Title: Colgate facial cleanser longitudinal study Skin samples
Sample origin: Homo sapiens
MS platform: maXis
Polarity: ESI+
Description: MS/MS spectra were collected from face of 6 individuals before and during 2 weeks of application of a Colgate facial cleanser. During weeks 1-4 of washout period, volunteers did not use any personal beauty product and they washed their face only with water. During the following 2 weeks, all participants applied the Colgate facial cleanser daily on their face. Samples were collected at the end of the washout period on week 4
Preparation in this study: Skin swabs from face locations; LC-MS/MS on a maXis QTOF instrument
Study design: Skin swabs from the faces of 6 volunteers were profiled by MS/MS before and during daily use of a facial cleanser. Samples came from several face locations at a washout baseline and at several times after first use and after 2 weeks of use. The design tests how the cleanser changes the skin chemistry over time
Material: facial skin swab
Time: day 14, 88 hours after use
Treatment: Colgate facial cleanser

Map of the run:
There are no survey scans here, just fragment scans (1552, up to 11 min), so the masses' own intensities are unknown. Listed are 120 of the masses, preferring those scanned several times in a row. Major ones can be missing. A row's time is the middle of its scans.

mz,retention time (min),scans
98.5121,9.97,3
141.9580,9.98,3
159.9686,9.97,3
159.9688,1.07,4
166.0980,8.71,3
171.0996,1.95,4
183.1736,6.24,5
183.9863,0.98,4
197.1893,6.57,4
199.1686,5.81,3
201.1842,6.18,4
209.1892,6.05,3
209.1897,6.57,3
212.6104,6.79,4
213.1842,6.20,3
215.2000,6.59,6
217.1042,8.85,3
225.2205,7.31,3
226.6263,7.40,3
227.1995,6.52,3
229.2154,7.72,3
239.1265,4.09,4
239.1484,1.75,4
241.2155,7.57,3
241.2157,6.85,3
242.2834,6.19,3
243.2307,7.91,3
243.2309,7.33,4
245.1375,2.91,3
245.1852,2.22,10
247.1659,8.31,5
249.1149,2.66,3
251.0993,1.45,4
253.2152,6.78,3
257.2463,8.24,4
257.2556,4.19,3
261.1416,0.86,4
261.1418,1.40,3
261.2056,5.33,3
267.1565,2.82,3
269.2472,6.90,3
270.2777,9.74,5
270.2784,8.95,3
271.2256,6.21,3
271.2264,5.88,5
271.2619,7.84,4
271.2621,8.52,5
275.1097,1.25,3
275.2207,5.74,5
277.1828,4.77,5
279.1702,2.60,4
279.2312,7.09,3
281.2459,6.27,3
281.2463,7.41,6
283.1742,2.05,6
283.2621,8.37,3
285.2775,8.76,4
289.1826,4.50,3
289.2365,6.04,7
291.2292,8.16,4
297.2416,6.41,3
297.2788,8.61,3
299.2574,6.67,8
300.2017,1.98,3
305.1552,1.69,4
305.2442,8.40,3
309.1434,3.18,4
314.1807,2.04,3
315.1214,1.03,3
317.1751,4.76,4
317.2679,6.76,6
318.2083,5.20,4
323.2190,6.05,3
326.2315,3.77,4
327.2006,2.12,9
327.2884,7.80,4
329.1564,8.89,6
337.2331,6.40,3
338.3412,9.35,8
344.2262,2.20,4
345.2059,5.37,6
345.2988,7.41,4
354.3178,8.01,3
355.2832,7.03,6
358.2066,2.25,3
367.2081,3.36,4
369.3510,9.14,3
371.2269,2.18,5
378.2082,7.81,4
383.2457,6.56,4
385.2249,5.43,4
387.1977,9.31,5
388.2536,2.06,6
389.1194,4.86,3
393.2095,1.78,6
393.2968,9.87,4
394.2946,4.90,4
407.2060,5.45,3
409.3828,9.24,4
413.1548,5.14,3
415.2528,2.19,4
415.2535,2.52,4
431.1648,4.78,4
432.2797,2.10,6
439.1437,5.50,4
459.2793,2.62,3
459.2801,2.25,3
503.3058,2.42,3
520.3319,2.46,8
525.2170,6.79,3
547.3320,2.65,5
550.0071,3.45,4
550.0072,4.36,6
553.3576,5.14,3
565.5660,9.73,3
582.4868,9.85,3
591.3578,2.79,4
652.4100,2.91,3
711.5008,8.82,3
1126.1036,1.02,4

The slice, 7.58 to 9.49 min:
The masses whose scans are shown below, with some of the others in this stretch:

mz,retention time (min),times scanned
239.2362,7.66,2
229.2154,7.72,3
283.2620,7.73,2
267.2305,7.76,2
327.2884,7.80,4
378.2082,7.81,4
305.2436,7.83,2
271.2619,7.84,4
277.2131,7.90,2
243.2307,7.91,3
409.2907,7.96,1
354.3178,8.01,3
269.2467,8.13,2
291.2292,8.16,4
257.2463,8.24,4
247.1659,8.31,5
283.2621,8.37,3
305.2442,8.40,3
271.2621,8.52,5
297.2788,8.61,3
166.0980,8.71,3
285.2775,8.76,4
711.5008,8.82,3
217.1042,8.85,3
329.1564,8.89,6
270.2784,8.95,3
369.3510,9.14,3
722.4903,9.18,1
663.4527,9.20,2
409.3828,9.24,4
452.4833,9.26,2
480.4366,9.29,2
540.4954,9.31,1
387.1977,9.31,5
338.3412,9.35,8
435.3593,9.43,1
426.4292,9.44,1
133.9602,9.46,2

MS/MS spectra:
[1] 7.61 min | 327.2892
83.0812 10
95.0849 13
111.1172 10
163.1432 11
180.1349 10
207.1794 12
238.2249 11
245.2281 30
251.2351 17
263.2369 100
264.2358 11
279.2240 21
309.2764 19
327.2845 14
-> Composition C20H39O3+; not identified further. Confidence 0.97.
Annotated peaks:
  95.0849 C7H11+
  111.1172 C8H15+
  251.2351 C17H31O+ (loss of C3H8O2)
  263.2369 C18H31O+
  309.2764 C20H37O2+ (loss of H2O)

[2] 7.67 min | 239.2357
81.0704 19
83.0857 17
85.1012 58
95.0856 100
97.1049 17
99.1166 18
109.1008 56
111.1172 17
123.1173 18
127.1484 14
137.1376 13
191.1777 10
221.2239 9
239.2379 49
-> Composition C16H31O+; not identified further. Confidence 1.00. Class: Fatty Acyls.
Annotated peaks:
  81.0704 C6H9+
  83.0857 C6H11+
  85.1012 C6H13+
  95.0856 C7H11+
  99.1166 C7H15+
  109.1008 C8H13+
  111.1172 C8H15+
  123.1173 C9H15+
  127.1484 C9H19+
  191.1777 C14H23+
  239.2379 precursor

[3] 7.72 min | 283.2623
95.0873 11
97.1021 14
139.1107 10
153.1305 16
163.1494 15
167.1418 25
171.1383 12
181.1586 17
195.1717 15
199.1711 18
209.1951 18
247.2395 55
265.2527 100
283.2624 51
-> Composition C18H35O2+; not identified further. Confidence 1.00.
Annotated peaks:
  97.1021 C7H13+
  139.1107 C9H15O+
  167.1418 C11H19O+
  171.1383 C10H19O2+
  181.1586 C12H21O+
  265.2527 C18H33O+ (loss of H2O)
  283.2624 precursor

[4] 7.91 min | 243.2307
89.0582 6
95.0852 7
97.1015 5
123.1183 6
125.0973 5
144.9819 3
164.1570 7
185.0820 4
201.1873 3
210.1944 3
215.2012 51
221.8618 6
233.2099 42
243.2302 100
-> C15H31O2+; most likely C15H30O2 as [M+H]+. No structure assigned. Confidence 0.92. Class: Fatty Acyls.
Ranked candidates for C15H30O2 [M+H]+:
  36% Ethyl tridecanoate, CCCCCCCCCCCCC(=O)OCC
  64% something else
Annotated peaks:
  95.0852 C7H11+
  97.1015 C7H13+
  215.2012 C13H27O2+ (loss of C2H4)
  243.2302 precursor

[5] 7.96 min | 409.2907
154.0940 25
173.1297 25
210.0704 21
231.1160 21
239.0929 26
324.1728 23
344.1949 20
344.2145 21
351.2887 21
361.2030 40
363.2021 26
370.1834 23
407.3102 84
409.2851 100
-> Formula: undetermined. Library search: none.

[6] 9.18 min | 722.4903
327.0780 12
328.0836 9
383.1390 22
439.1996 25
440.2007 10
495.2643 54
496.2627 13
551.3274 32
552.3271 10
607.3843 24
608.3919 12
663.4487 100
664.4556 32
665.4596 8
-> Best ion formula, uncertain: C44H69NO5P+. Confidence 0.58.
Annotated peaks:
  383.1390 C22H24O4P+
  439.1996 C26H32O4P+
  495.2643 C30H40O4P+
  496.2627 C29H39NO4P+
  551.3274 C34H48O4P+
  552.3271 C33H47NO4P+
  663.4487 C42H64O4P+ (loss of C2H5NO)

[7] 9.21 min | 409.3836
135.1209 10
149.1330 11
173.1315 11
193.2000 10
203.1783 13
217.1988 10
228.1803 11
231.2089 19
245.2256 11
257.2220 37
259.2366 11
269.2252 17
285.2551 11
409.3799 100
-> Best ion formula, uncertain: C30H49+. A better scan would help confirm this.

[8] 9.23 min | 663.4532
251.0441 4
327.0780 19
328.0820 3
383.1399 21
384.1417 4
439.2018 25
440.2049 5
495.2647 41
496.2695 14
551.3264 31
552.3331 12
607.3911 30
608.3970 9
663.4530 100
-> Level 2: Tris(2,4-di-tert-butylphenyl)phosphate | C42H63O4P | [M+H]+ | CC(C)(C)c1ccc(OP(=O)(Oc2ccc(C(C)(C)C)cc2C(C)(C)C)Oc2ccc(C(C)(C)C)cc2C(C)(C)C)c(C(C)(C)C)c1.
Annotated peaks:
  383.1399 C22H24O4P+
  439.2018 C26H32O4P+
  495.2647 C30H40O4P+
  551.3264 C34H48O4P+
  607.3911 C38H56O4P+ (loss of C4H8)
  663.4530 precursor

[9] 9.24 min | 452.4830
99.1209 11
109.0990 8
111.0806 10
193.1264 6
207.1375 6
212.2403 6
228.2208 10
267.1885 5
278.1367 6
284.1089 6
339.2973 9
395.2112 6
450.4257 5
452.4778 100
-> Best ion formula, uncertain: C30H62NO+. A better scan would help confirm this.

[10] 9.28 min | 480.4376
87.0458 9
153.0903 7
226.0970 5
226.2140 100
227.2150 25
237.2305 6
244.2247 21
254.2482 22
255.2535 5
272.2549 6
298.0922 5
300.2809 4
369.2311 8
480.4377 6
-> Best ion formula, uncertain: C30H58NO3+. A better scan would help confirm this. Much of the strong signal is not assigned to this ion.

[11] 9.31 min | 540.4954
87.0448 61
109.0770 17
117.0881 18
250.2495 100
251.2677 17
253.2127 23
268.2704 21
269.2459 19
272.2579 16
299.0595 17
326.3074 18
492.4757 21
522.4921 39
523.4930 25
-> Best ion formula, uncertain: C33H66NO4+.

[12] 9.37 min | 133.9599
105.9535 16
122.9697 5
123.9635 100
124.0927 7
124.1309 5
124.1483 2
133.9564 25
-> Reads as inorganic or metal-containing ion. A better scan would help confirm this. Confidence 0.61.

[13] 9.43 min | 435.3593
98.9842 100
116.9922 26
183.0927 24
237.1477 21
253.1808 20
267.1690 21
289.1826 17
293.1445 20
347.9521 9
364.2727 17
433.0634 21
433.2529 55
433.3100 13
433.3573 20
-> C24H52O4P+; most likely C24H51O4P as [M+H]+. No structure assigned.

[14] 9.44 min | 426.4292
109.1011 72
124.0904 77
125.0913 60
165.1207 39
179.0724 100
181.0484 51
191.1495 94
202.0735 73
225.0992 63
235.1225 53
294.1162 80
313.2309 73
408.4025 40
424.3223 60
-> Best ion formula, uncertain: C27H56NO2+. A better scan would help confirm this. Much of the strong signal is not assigned to this ion.

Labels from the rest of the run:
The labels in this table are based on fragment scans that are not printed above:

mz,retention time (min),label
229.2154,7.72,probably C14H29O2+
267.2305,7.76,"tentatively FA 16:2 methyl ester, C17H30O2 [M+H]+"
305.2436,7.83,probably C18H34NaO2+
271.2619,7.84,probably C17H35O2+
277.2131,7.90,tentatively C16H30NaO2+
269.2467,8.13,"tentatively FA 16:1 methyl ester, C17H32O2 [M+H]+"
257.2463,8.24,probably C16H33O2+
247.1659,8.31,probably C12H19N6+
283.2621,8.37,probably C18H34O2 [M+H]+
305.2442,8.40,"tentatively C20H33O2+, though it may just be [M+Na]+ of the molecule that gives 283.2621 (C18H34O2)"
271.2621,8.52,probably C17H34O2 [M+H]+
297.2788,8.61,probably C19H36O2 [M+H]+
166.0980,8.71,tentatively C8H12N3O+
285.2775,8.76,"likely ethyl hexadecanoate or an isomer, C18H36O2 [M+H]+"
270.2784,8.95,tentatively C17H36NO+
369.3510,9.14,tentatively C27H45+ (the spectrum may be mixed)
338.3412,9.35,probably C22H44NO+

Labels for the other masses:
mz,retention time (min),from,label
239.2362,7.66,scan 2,C16H31O+
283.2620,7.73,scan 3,C18H35O2+
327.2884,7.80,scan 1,C20H39O3+
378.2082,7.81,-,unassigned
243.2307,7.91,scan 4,probably C15H30O2 [M+H]+
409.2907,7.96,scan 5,unassigned
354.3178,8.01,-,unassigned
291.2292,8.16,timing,probably [M+Na]+ of the molecule that gives 269.2467 (tentatively FA 16:1 methyl ester)
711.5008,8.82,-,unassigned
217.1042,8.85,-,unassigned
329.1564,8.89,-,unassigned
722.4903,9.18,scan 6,tentatively C44H69NO5P+
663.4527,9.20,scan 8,"putatively Tris(2,4-di-tert-butylphenyl)phosphate, C42H63O4P [M+H]+, usually a lab contaminant"
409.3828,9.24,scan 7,tentatively C30H49+
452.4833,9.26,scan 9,tentatively C30H62NO+
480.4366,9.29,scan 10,tentatively C30H58NO3+ (the spectrum may be mixed)
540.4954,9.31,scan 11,tentatively C33H66NO4+
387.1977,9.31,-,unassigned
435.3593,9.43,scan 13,probably C24H51O4P [M+H]+
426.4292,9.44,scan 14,tentatively C27H56NO2+ (the spectrum may be mixed)
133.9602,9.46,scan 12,probably an inorganic or metal-containing ion

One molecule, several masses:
- At 8.13 min, 2 masses probably come from one molecule, tentatively FA 16:1 methyl ester (C17H32O2): 269.2467 [M+H]+ and 291.2292 [M+Na]+.